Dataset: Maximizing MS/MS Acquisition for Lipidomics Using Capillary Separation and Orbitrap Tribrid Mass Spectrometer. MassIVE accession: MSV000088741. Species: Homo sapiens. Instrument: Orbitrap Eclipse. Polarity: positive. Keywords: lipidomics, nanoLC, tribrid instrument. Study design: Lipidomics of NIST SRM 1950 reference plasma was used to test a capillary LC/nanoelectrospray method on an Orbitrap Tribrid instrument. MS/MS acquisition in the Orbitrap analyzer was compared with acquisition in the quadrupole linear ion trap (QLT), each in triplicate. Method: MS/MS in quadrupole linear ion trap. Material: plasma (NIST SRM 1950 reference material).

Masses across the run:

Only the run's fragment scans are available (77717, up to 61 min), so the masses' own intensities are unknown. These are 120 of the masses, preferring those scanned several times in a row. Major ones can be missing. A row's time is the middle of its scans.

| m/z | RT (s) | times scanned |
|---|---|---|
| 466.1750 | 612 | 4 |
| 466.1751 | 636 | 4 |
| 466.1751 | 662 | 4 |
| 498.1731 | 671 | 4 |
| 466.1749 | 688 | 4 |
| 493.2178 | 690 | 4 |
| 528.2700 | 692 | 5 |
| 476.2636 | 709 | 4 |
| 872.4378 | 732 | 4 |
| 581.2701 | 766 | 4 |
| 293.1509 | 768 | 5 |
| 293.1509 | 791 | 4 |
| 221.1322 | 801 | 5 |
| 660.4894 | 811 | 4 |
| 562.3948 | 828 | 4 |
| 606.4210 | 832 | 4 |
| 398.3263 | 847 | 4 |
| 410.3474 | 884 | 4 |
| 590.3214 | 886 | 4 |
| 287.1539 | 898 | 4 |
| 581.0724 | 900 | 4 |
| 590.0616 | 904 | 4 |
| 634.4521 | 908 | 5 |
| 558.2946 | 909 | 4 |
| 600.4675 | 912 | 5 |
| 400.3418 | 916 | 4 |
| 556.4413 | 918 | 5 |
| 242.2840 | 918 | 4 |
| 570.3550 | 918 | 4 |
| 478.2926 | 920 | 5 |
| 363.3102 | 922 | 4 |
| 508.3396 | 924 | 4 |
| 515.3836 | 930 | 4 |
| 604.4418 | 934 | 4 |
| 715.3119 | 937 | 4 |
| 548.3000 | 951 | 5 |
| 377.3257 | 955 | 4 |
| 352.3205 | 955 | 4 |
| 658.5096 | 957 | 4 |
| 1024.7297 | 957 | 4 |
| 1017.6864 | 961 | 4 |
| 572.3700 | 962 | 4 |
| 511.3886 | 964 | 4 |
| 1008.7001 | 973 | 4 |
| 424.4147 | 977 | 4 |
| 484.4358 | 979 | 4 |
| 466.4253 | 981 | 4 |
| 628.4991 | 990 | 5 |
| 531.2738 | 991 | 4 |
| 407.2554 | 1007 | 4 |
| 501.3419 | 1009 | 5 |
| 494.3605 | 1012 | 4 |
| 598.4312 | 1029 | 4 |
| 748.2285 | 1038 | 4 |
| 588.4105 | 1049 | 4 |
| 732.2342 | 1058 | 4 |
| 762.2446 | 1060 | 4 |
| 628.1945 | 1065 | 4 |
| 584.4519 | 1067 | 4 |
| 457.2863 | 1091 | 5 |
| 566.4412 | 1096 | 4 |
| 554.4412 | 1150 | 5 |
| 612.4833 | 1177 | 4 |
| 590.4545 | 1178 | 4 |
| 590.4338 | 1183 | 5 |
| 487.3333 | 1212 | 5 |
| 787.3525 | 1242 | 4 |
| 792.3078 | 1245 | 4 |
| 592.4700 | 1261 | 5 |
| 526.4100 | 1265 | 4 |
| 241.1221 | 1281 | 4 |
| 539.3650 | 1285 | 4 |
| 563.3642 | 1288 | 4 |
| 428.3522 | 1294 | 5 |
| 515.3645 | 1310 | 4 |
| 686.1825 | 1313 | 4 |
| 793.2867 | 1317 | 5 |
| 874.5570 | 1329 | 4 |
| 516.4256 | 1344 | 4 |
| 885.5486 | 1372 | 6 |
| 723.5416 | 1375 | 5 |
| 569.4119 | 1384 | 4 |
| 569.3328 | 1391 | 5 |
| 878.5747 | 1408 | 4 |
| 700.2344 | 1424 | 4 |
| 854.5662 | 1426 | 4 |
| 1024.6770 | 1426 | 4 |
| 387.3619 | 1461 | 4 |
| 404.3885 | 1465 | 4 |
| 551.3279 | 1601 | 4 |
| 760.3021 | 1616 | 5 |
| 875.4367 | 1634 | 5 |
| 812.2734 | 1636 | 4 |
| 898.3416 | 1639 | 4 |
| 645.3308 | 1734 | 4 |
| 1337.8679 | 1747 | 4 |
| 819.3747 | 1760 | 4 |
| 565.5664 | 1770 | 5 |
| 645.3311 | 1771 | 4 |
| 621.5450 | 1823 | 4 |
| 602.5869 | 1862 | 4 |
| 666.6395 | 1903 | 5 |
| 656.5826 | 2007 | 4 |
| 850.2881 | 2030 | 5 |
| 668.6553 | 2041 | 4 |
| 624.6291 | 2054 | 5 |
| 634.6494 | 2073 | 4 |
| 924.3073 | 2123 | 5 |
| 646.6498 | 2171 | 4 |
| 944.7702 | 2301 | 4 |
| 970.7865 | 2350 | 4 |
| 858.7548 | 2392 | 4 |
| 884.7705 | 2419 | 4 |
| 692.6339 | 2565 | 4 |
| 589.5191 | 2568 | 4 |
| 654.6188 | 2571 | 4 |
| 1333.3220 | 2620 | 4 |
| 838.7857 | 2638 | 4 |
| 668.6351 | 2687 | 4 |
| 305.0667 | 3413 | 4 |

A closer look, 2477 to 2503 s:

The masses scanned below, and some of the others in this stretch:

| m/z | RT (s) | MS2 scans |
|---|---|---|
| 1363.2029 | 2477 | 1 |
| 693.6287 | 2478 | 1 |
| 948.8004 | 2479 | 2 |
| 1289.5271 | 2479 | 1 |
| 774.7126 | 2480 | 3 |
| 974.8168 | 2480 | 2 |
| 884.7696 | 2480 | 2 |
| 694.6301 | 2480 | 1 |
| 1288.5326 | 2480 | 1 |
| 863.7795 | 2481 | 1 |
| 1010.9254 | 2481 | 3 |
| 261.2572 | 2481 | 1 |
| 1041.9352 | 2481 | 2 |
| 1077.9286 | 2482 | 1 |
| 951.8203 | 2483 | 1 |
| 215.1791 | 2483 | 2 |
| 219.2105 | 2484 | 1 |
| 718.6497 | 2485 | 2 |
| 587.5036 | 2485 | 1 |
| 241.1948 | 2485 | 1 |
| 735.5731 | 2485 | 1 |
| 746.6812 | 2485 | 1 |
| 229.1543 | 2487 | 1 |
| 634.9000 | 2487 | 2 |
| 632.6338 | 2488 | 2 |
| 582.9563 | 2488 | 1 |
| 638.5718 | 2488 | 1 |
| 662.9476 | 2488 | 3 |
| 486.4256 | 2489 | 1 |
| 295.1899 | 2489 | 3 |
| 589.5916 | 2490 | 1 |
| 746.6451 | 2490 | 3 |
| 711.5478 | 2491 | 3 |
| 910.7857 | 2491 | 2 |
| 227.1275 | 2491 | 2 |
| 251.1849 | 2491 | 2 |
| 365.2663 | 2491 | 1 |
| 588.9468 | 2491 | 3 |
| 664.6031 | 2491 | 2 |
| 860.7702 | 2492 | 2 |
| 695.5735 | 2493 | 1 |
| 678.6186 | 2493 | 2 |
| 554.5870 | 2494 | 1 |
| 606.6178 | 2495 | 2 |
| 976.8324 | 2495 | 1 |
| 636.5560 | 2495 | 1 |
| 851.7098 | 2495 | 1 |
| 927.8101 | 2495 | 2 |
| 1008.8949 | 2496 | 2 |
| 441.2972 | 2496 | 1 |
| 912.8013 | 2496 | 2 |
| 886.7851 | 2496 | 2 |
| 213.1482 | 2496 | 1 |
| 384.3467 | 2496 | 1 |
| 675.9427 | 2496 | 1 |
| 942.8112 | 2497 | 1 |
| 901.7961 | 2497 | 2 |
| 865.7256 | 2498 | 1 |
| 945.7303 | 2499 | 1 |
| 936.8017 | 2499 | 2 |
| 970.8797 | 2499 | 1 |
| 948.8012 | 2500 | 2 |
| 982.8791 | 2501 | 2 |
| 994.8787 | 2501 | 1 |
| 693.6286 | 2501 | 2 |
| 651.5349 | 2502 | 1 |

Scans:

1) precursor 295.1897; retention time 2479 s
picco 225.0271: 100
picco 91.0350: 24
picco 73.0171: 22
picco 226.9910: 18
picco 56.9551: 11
Likely siloxane background ion. This scan alone may not settle the call. Estimated probability 0.93.

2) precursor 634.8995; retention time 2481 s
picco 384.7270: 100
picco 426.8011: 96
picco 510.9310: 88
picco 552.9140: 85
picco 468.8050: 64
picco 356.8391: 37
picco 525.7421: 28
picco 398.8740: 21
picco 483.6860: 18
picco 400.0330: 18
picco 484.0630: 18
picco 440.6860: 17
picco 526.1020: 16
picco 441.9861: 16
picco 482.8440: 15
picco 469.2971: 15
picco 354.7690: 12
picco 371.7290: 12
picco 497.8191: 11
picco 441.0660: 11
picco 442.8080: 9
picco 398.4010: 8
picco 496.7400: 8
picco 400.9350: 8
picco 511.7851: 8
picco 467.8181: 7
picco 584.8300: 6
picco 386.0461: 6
Likely inorganic or metal-containing ion. Estimated probability 0.65.

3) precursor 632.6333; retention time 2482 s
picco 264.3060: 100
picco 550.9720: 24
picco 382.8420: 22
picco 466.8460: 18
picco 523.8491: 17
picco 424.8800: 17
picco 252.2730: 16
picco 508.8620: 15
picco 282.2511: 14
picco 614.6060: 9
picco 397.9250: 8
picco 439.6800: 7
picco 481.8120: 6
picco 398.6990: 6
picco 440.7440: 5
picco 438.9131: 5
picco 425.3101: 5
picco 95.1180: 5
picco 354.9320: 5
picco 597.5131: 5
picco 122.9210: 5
Likely inorganic or metal-containing ion. Estimated probability 0.65.

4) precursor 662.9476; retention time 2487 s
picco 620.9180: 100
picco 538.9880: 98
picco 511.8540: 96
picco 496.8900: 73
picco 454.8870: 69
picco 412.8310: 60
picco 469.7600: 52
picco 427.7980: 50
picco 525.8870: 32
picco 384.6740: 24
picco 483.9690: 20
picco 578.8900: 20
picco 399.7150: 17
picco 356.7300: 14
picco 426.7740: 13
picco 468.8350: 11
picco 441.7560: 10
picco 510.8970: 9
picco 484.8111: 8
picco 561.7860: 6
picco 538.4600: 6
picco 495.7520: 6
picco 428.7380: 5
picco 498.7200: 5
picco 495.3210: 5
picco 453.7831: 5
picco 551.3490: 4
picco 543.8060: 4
Likely inorganic or metal-containing ion. Estimated probability 0.65.

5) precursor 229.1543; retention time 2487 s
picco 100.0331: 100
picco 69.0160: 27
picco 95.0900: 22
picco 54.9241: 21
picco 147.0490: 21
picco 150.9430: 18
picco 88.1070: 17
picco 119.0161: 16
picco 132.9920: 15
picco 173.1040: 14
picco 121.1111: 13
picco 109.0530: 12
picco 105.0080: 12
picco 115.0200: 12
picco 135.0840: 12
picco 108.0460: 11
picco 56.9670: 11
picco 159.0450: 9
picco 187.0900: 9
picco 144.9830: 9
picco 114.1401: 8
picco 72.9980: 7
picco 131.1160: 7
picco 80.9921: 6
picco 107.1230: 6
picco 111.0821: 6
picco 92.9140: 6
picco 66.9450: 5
Best ion formula, uncertain: C11H21N2O3+. This scan alone may not settle the call. Some main peaks are unassigned, so the spectrum may be mixed.

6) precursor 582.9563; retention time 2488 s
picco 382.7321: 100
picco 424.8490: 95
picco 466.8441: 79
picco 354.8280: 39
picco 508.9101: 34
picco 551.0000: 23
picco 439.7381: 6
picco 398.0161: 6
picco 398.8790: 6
Likely inorganic or metal-containing ion. Estimated probability 0.65.

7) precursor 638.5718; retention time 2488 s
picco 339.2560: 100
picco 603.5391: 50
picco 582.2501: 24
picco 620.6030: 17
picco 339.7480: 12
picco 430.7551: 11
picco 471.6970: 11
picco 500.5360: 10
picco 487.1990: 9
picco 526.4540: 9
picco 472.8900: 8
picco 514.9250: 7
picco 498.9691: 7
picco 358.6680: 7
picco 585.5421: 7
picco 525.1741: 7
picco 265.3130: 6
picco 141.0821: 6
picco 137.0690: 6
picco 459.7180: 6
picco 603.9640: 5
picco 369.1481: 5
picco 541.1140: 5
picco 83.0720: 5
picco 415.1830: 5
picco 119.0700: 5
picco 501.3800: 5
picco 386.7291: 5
Best ion formula, uncertain: C39H76NO5+.

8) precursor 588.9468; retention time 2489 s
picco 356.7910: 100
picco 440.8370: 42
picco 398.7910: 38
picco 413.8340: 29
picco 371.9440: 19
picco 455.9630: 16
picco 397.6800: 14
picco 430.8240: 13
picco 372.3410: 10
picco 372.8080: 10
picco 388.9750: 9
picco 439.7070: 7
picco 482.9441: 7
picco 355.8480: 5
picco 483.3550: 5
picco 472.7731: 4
Likely inorganic or metal-containing ion. Estimated probability 0.65.

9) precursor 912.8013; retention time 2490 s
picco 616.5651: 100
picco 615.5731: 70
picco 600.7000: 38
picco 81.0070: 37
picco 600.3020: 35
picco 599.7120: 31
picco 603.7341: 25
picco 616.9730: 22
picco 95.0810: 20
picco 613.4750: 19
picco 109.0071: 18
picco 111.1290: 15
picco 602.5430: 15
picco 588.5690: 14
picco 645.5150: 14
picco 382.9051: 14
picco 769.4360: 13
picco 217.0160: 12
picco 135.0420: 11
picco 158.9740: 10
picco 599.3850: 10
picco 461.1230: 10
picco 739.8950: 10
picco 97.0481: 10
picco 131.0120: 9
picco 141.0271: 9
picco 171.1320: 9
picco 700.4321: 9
Ion formula C58H106NO6+; adduct and structure open.

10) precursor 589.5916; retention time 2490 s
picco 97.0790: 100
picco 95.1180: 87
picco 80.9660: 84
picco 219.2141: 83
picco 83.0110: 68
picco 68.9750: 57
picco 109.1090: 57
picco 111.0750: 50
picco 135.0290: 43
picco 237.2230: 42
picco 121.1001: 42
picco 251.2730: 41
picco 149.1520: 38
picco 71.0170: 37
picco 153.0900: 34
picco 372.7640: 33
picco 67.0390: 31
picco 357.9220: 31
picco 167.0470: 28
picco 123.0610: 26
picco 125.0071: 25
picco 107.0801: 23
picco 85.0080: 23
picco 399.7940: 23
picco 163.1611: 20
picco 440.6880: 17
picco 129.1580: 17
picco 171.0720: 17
Best ion formula, uncertain: C40H77O2+. Some main peaks are unassigned, so the spectrum may be mixed.

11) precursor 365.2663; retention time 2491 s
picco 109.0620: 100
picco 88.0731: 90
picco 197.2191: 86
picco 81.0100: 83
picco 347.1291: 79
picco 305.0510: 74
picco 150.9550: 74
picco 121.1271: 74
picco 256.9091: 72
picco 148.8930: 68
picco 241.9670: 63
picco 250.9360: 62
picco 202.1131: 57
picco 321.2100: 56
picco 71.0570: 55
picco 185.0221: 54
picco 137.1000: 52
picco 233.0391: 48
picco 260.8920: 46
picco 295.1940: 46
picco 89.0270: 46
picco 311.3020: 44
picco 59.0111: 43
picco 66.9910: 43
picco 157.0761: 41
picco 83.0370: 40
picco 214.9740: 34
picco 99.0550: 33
No formula scored well. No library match.

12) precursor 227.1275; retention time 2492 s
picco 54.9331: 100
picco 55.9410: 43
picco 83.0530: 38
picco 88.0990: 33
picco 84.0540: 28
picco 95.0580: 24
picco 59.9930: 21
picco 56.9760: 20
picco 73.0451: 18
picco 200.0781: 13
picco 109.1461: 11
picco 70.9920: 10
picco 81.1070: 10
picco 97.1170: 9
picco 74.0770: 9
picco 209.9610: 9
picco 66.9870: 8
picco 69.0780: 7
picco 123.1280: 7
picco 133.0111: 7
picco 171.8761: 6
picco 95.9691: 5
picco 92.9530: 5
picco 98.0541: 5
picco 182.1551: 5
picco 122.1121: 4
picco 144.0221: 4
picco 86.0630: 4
Best ion formula, uncertain: C12H19O4+. This scan alone may not settle the call. Some main peaks are unassigned, so the spectrum may be mixed.

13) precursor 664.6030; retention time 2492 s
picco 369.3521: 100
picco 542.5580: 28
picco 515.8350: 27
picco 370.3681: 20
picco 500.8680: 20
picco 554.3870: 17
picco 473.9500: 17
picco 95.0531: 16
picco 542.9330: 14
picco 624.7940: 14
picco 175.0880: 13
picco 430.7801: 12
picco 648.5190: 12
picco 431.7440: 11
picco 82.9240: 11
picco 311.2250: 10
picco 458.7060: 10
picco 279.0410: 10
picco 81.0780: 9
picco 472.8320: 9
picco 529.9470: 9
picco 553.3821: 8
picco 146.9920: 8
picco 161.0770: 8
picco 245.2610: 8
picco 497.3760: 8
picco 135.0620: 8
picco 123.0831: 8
CE 18:3, C45H74O2, [M+NH4]+; cholesteryl ester by its class-specific fragments.
Peak formulas, by exact mass:
- 370.3681 C23H48NO2+

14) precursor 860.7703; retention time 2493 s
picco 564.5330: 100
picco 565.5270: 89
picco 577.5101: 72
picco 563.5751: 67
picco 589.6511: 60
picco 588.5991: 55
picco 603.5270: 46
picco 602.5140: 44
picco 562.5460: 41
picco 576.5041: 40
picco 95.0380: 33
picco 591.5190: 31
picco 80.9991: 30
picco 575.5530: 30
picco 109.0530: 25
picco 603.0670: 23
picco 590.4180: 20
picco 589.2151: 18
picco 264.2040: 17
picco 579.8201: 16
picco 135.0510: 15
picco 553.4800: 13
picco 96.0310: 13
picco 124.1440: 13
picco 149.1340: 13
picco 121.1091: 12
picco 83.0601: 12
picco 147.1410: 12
Ion formula C54H102NO6+; adduct and structure open.

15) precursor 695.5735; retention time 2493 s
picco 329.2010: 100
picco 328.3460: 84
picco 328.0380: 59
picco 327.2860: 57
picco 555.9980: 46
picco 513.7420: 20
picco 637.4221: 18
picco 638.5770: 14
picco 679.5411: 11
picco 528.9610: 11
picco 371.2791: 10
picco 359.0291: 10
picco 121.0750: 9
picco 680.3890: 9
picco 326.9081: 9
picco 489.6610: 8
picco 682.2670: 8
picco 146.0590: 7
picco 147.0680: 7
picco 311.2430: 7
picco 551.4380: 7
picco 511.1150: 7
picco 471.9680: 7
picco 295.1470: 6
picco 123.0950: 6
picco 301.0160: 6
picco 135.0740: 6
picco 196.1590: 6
Ion formula C47H76NaO2+; adduct and structure open. This scan alone may not settle the call. Some main peaks are unassigned, so the spectrum may be mixed.

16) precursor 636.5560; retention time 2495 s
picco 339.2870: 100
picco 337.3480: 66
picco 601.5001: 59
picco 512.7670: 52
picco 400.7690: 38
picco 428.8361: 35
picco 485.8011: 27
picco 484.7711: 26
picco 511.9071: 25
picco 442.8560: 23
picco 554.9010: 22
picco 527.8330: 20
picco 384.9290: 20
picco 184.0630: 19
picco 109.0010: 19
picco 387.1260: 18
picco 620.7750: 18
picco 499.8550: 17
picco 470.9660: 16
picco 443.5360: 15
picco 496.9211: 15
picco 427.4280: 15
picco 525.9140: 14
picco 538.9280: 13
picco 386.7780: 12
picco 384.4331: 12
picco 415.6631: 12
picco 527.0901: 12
Best ion formula, uncertain: C39H74NO5+. Some main peaks are unassigned, so the spectrum may be mixed.

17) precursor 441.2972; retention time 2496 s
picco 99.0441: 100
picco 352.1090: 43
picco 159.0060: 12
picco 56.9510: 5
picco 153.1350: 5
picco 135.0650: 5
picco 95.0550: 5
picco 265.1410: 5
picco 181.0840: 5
No formula scored well. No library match.

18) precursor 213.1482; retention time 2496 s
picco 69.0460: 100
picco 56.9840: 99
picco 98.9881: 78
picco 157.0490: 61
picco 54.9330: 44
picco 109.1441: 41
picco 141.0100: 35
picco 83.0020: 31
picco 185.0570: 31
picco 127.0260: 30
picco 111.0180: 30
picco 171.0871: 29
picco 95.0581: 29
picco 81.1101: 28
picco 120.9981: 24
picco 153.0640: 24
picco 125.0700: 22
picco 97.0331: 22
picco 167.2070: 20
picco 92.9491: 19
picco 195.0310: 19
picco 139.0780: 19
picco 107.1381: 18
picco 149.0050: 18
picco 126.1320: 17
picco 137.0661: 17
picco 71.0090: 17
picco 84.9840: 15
No formula scored well. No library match.

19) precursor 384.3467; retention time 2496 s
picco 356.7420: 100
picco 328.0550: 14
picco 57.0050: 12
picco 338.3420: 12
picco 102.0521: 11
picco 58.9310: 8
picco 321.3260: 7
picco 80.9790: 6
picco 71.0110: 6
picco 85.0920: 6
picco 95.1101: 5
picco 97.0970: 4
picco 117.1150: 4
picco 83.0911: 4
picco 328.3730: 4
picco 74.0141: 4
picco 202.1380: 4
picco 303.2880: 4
Best ion formula, uncertain: C23H46NO3+. Some main peaks are unassigned, so the spectrum may be mixed.

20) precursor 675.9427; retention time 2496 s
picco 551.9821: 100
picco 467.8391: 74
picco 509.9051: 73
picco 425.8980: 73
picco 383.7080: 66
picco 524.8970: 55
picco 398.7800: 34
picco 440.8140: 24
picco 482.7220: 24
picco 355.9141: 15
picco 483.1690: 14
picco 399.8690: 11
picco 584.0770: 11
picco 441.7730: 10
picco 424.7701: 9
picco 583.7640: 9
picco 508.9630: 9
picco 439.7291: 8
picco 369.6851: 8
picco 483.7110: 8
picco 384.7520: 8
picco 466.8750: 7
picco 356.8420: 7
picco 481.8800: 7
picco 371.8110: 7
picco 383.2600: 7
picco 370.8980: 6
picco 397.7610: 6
Likely inorganic or metal-containing ion. Estimated probability 0.65.

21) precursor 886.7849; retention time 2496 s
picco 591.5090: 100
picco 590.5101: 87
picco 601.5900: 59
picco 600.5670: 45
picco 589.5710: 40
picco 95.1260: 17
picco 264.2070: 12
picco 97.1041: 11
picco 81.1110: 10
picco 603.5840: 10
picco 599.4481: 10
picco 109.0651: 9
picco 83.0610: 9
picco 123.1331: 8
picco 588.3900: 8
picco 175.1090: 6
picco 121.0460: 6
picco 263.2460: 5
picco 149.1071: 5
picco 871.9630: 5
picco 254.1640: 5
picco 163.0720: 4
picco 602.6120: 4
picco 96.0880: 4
Best ion formula, uncertain: C56H104NO6+.

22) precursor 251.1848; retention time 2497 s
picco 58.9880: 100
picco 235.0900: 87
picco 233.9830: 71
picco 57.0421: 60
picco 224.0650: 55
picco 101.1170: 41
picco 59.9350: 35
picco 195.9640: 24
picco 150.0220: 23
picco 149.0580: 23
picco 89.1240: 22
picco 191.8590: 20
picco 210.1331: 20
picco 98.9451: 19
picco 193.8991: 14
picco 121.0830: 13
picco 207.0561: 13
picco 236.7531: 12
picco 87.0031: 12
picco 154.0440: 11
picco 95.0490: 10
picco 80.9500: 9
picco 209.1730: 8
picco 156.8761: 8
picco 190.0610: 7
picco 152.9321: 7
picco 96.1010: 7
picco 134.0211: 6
No formula scored well. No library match.

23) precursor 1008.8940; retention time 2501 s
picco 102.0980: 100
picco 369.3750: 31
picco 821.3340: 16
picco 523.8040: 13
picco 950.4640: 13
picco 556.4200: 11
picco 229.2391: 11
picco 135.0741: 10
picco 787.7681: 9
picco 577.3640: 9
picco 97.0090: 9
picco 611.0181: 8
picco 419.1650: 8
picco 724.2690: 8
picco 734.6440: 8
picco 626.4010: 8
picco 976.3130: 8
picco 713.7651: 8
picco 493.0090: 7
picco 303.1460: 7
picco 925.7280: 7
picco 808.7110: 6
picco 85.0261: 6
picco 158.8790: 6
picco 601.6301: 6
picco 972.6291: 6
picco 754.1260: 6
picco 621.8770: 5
Best ion formula, uncertain: C65H118NO6+. Some main peaks are unassigned, so the spectrum may be mixed.

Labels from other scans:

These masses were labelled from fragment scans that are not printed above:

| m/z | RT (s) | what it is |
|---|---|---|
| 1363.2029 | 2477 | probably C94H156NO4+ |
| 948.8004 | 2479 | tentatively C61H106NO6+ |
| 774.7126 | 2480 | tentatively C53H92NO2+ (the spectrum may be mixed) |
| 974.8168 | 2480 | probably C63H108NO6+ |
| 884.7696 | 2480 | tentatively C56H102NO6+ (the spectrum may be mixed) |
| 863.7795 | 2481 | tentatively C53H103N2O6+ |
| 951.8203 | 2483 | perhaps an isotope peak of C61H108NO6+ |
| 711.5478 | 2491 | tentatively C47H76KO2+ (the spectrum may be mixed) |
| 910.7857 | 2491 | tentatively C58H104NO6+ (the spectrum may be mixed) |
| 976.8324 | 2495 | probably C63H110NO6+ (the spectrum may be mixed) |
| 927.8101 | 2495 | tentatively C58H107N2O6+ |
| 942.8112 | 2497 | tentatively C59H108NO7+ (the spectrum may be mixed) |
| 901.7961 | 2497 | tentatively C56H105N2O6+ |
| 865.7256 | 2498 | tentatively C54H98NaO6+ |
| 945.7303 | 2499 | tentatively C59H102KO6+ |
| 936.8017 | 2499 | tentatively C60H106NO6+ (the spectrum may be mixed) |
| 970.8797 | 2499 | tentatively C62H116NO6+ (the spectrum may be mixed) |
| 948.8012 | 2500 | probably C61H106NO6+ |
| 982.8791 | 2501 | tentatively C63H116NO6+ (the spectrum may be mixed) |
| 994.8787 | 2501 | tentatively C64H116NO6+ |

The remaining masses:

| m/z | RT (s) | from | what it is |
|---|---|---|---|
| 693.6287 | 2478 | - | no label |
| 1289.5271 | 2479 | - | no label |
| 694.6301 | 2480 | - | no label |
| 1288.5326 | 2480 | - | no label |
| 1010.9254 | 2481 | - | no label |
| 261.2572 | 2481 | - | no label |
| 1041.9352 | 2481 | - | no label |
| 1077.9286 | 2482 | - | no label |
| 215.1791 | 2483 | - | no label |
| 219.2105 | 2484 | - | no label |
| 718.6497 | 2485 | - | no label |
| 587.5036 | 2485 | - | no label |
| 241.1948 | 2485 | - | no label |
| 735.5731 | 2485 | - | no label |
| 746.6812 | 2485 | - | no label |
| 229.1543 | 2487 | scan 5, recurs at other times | tentatively C11H21N2O3+ (the spectrum may be mixed) (perhaps background, or a peak's tail) |
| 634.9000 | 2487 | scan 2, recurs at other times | probably an inorganic or metal-containing ion (perhaps background, or a peak's tail) |
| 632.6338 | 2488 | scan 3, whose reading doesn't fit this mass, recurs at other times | no label (perhaps background, or a peak's tail) |
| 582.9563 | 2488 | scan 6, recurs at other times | probably an inorganic or metal-containing ion (perhaps background, or a peak's tail) |
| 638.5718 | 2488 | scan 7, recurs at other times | tentatively C39H76NO5+ (perhaps background, or a peak's tail) |
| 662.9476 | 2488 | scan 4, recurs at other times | probably an inorganic or metal-containing ion (perhaps background, or a peak's tail) |
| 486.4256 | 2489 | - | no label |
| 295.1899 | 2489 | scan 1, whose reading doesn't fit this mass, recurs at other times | no label (perhaps background, or a peak's tail) |
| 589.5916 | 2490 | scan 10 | tentatively C40H77O2+ (the spectrum may be mixed) |
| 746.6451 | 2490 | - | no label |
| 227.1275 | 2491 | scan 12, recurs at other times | tentatively C12H19O4+ (the spectrum may be mixed) (perhaps background, or a peak's tail) |
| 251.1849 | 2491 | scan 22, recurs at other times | no label (perhaps background, or a peak's tail) |
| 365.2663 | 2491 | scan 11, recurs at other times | no label (perhaps background, or a peak's tail) |
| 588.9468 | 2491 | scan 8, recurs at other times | probably an inorganic or metal-containing ion (perhaps background, or a peak's tail) |
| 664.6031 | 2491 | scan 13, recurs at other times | CE 18:3, C45H74O2 [M+NH4]+ (perhaps background, or a peak's tail) |
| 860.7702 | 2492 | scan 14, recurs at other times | probably C54H102NO6+ (perhaps background, or a peak's tail) |
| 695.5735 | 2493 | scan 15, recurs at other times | probably C47H76NaO2+ (the spectrum may be mixed) (perhaps background, or a peak's tail) |
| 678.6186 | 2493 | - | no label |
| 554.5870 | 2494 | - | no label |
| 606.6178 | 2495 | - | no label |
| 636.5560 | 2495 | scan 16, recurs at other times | tentatively C39H74NO5+ (the spectrum may be mixed) (perhaps background, or a peak's tail) |
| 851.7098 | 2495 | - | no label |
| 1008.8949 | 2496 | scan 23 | tentatively C65H118NO6+ (the spectrum may be mixed) |
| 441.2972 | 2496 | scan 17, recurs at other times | no label (perhaps background, or a peak's tail) |
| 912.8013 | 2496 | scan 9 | probably C58H106NO6+ |
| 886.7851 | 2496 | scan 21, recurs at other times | tentatively C56H104NO6+ (perhaps background, or a peak's tail) |
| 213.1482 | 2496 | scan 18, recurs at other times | no label (perhaps background, or a peak's tail) |
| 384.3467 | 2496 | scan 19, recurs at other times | tentatively C23H46NO3+ (the spectrum may be mixed) (perhaps background, or a peak's tail) |
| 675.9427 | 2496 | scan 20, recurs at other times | probably an inorganic or metal-containing ion (perhaps background, or a peak's tail) |
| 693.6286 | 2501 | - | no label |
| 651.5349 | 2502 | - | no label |